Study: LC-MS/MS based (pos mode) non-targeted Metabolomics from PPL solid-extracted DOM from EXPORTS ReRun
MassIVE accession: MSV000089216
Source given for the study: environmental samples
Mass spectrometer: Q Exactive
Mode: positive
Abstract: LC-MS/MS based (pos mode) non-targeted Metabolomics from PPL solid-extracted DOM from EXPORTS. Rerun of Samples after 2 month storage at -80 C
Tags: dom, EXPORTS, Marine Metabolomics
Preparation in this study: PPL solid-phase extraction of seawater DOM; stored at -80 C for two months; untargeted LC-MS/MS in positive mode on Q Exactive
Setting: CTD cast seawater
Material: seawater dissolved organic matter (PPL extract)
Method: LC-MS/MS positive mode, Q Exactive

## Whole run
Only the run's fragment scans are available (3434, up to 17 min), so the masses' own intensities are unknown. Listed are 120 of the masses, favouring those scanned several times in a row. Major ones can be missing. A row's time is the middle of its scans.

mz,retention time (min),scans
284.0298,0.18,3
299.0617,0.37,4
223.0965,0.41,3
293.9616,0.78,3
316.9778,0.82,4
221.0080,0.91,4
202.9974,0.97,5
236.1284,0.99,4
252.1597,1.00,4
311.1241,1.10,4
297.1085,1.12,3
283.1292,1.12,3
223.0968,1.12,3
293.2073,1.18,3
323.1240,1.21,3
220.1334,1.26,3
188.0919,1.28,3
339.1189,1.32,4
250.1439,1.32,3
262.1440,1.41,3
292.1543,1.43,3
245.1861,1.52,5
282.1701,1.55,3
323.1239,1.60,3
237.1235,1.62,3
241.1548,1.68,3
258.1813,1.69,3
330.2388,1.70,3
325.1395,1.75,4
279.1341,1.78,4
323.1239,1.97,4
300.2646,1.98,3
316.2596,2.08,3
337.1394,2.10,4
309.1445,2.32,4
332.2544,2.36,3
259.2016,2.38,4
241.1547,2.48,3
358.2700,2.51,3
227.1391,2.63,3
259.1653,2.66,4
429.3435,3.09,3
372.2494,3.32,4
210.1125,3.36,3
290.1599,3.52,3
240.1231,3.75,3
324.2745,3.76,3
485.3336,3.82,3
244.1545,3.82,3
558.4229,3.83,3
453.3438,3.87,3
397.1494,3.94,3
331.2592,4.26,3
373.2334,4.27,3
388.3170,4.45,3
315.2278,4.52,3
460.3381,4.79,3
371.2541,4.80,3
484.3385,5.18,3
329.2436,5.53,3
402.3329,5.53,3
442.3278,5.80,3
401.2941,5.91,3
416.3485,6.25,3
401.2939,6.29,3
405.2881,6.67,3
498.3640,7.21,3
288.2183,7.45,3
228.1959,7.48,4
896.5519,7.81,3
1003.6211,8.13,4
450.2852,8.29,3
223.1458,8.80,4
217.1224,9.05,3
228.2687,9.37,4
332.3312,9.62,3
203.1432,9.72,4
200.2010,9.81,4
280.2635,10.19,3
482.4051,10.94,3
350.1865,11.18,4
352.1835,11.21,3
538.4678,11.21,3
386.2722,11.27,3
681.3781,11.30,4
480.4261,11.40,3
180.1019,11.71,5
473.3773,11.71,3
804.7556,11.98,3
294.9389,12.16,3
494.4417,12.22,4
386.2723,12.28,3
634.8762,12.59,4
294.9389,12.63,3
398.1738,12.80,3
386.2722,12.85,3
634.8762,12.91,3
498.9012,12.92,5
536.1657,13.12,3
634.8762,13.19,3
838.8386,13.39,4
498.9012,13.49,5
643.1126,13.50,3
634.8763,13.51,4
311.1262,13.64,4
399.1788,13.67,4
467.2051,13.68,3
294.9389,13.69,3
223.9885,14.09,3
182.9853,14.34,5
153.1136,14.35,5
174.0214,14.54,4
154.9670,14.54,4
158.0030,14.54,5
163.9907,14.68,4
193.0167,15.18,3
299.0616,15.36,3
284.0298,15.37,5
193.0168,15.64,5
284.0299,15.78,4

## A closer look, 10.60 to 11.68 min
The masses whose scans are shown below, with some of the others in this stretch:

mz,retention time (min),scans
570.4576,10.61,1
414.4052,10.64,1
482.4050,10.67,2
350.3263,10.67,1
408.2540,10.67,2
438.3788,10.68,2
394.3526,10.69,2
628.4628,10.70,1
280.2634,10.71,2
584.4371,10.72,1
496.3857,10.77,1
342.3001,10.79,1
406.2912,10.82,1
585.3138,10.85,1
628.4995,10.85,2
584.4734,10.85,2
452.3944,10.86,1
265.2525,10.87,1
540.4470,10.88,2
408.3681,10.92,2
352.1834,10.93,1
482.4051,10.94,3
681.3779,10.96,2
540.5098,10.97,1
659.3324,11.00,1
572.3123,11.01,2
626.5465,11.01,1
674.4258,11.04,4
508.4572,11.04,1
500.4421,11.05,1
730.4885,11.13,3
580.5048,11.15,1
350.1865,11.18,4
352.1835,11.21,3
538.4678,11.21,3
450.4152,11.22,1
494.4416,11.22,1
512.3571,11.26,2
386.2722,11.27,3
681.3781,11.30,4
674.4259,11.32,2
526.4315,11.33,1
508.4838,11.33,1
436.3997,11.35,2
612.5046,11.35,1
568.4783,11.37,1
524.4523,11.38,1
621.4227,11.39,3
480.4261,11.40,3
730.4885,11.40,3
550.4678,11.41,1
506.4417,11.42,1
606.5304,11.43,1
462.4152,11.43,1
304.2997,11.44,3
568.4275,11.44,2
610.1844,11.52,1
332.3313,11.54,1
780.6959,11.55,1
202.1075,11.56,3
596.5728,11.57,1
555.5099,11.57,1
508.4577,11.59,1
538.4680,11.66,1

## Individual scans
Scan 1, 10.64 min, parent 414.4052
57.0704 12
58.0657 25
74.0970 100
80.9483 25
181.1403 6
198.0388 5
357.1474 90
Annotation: Low-mass fragments fit 74.0970 C4H12N+, 58.0657 C3H8N+, 57.0704 C4H9+.

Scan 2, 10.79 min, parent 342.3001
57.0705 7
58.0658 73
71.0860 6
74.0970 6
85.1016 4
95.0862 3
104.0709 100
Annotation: Likely formula C20H39NO3 ([M+H]+, ion C20H40NO3+).
Annotated peaks:
104.0709 = C4H10NO2+
74.0970 = C4H12N+
71.0860 = C5H11+
58.0658 = C3H8N+
57.0705 = C4H9+

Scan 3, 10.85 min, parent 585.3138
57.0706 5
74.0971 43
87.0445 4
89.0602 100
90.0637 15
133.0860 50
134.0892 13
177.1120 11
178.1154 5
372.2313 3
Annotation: Low-mass fragments fit 133.0860 C6H13O3+, 89.0602 C4H9O2+, 74.0971 C4H12N+.

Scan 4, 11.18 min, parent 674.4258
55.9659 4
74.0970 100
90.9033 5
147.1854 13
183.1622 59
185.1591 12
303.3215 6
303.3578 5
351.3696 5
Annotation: Formula candidates: C38H60NO9+, score 0.30. Low-mass fragments fit 74.0970 C4H12N+.

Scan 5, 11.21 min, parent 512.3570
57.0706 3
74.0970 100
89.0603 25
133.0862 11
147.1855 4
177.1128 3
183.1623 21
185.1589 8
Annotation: Formula candidates: C28H50NO7+, score 0.15. Low-mass fragments fit 133.0862 C6H13O3+, 89.0603 C4H9O2+, 74.0970 C4H12N+.

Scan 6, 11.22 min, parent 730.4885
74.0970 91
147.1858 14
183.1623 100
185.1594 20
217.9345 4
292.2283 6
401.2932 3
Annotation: Formula candidates: C42H68NO9+, score 0.44. Low-mass fragments fit 74.0970 C4H12N+.

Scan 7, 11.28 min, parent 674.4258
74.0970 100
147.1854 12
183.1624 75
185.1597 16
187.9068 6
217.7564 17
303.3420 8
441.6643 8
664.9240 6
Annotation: Formula candidates: C38H60NO9+, score 0.31. Low-mass fragments fit 74.0970 C4H12N+.

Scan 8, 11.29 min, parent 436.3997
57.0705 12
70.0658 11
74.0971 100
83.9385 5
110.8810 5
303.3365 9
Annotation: Composition C24H54NO5+; not identified further. A better scan would help confirm this.
Annotated peaks:
57.0705 = C4H9+

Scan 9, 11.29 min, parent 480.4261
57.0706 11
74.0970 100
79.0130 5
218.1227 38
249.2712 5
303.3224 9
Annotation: Composition C26H58NO6+; not identified further. A better scan would help confirm this.
Annotated peaks:
57.0706 = C4H9+

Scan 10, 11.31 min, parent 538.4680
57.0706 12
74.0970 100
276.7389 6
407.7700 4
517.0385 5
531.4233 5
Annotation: Ion formula probably C29H64NO7+. A better scan would help confirm this.
Annotated peaks:
57.0706 = C4H9+

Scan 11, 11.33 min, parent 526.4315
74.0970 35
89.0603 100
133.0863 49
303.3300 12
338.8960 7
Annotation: Ion formula probably C27H60NO8+.

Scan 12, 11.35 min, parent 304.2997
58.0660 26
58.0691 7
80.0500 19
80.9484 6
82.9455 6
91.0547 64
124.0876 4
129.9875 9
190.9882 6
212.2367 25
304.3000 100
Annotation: Benzododecinium, CCCCCCCCCCCC[N+](C)(C)Cc1ccccc1 or a close isomer (C21H38N, [M]+). Class: Benzene and substituted derivatives. A better scan would help confirm this.
Annotated peaks:
304.3000 = C21H38N+ (precursor)
91.0547 = C7H7+
80.0500 = C5H6N+
58.0660 = C3H8N+

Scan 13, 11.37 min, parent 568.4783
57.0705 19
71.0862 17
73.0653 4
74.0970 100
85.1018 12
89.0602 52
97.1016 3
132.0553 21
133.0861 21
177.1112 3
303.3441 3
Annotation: Composition C30H66NO8+; not identified further. Class: Organooxygen compounds.
Annotated peaks:
85.1018 = C6H13+
71.0862 = C5H11+
57.0705 = C4H9+

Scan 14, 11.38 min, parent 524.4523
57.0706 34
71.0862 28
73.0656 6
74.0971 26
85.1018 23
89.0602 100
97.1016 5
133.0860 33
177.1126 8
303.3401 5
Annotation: Composition C28H62NO7+; not identified further.
Annotated peaks:
97.1016 = C7H13+
85.1018 = C6H13+
73.0656 = C4H9O+
71.0862 = C5H11+
57.0706 = C4H9+

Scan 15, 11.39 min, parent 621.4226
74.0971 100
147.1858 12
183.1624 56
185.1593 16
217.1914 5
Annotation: Formula candidates: C33H57N4O7+, score 0.09. Low-mass fragments fit 74.0971 C4H12N+.

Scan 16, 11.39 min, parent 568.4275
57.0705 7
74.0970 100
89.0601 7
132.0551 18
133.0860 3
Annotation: Low-mass fragments fit 89.0601 C4H9O2+, 74.0970 C4H12N+, 57.0705 C4H9+.

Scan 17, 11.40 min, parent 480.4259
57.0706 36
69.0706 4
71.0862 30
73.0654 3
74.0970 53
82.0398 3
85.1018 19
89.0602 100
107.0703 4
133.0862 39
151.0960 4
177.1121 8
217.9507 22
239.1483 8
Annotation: Composition C26H58NO6+; not identified further.
Annotated peaks:
85.1018 = C6H13+
71.0862 = C5H11+
57.0706 = C4H9+

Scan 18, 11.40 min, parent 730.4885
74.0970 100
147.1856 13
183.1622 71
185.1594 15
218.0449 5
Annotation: Formula candidates: C42H68NO9+, score 0.58. If right, neutral C42H67NO9, [M+H]+. Assuming C42H68NO9+: assigned ions: 218.0449 C11H8NO4+, 74.0970 C4H12N+.

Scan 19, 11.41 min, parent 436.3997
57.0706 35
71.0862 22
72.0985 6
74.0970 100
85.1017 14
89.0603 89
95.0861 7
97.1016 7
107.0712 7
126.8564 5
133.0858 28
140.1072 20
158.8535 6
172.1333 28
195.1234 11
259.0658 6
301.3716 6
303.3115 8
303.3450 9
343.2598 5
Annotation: Composition C24H54NO5+; not identified further. Class: Organooxygen compounds.
Annotated peaks:
195.1234 = C8H19O5+
172.1333 = C9H18NO2+
107.0712 = C4H11O3+
97.1016 = C7H13+
95.0861 = C7H11+
85.1017 = C6H13+
71.0862 = C5H11+
57.0706 = C4H9+

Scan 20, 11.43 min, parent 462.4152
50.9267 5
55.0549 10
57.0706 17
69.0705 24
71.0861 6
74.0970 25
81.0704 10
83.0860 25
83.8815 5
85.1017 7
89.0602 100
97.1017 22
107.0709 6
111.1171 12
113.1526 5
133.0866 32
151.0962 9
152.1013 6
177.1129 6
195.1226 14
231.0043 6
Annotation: Composition C26H56NO5+; not identified further.
Annotated peaks:
195.1226 = C8H19O5+
151.0962 = C6H15O4+
111.1171 = C8H15+
107.0709 = C4H11O3+
97.1017 = C7H13+
85.1017 = C6H13+
83.0860 = C6H11+
81.0704 = C6H9+
71.0861 = C5H11+
69.0705 = C5H9+
57.0706 = C4H9+
55.0549 = C4H7+

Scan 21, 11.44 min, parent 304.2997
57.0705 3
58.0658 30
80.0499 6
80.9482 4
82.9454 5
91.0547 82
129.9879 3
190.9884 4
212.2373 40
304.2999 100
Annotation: Tentatively Benzododecinium, CCCCCCCCCCCC[N+](C)(C)Cc1ccccc1 or a related isomer (C21H38N, [M]+).
Annotated peaks:
304.2999 = C21H38N+ (precursor)
212.2373 = C14H30N+
91.0547 = C7H7+
80.0499 = C5H6N+
58.0658 = C3H8N+

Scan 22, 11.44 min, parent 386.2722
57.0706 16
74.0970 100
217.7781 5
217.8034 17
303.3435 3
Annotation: Formula candidates: C21H40NO3S+, score 0.36. Low-mass fragments fit 74.0970 C4H12N+.

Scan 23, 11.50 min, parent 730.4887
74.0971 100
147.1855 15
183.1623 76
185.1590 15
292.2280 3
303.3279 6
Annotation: Formula candidates: C42H68NO9+, score 0.47. Low-mass fragments fit 74.0971 C4H12N+.

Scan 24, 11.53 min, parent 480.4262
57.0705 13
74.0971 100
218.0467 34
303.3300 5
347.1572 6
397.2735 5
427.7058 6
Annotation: Composition C26H58NO6+; not identified further. A better scan would help confirm this.
Annotated peaks:
57.0705 = C4H9+

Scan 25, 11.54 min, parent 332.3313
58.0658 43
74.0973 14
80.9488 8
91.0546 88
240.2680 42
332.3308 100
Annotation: Benzyl-dimethyl-tetradecylammonium, CCCCCCCCCCCCCC[N+](C)(C)Cc1ccccc1 or a close isomer (C23H42N, [M]+).
Candidates for C23H42N [M]+, with the chance of each:
Benzyl-dimethyl-tetradecylammonium, CCCCCCCCCCCCCC[N+](C)(C)Cc1ccccc1, p=48%
something else, p=52%
Annotated peaks:
332.3308 = C23H42N+ (precursor)
91.0546 = C7H7+
74.0973 = C4H12N+
58.0658 = C3H8N+

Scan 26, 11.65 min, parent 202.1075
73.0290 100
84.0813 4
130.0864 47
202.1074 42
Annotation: Composition C9H16NO4+; not identified further. Class: Carboxylic acids and derivatives.
Annotated peaks:
202.1074 = C9H16NO4+ (precursor)
130.0864 = C6H12NO2+
73.0290 = C3H5O2+

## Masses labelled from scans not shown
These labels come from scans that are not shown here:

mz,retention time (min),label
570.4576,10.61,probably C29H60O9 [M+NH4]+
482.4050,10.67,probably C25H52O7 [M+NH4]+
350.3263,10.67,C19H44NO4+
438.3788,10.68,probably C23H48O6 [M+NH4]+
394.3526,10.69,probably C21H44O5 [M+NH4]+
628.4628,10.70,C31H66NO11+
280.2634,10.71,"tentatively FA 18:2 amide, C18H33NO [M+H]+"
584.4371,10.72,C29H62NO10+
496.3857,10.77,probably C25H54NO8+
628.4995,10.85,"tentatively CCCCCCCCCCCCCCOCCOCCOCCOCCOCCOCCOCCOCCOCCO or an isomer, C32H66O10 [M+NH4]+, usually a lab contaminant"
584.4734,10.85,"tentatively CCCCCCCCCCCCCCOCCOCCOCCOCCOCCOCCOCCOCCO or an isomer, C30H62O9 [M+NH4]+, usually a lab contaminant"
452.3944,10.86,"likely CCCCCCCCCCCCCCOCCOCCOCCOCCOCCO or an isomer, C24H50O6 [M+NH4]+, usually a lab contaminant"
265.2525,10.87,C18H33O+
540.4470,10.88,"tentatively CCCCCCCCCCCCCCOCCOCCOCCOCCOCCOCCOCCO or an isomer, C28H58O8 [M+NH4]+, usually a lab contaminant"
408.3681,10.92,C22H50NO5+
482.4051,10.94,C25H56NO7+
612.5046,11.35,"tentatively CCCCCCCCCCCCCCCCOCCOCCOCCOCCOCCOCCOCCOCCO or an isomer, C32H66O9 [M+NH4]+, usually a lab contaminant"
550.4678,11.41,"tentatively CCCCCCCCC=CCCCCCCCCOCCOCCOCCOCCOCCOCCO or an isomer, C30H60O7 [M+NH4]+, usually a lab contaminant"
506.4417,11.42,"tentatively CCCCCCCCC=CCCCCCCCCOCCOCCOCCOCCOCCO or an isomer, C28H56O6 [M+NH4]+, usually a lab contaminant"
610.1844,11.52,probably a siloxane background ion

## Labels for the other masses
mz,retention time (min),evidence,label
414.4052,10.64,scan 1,unlabelled
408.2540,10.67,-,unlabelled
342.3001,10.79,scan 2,probably C20H39NO3 [M+H]+
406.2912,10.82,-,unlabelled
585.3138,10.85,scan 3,unlabelled
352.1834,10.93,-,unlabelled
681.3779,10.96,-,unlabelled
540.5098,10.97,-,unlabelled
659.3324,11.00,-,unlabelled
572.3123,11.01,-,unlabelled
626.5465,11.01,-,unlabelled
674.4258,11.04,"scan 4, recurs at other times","unlabelled (perhaps background, or a peak's tail)"
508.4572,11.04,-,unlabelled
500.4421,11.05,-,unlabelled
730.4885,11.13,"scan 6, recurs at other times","unlabelled (perhaps background, or a peak's tail)"
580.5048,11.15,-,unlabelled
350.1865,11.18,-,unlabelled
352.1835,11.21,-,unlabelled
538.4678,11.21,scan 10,tentatively C29H64NO7+
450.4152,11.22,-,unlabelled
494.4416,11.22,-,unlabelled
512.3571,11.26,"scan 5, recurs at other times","unlabelled (perhaps background, or a peak's tail)"
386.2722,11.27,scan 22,unlabelled
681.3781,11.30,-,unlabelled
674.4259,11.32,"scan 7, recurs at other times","unlabelled (perhaps background, or a peak's tail)"
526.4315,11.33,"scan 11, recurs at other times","tentatively C27H60NO8+ (perhaps background, or a peak's tail)"
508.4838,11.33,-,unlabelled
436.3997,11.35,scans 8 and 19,"probably C24H54NO5+, in a PEG-type series, so probably a contaminant"
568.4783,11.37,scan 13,"C30H66NO8+, in a PEG-type series, so probably a contaminant"
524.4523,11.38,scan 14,"C28H62NO7+, in a PEG-type series, so probably a contaminant"
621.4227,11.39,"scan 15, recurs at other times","unlabelled (perhaps background, or a peak's tail)"
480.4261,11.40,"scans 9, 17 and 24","probably C26H58NO6+, in a PEG-type series, so probably a contaminant"
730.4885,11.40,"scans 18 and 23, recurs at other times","unlabelled (perhaps background, or a peak's tail)"
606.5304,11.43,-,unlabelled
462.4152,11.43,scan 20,C26H56NO5+
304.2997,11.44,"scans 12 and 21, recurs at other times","likely Benzododecinium or an isomer, C21H38N [M]+, usually a lab contaminant (perhaps background, or a peak's tail)"
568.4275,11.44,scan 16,unlabelled
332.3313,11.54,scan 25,"Benzyl-dimethyl-tetradecylammonium or an isomer, C23H42N [M]+, usually a lab contaminant"
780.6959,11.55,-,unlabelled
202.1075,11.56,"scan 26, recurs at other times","C9H16NO4+ (perhaps background, or a peak's tail)"
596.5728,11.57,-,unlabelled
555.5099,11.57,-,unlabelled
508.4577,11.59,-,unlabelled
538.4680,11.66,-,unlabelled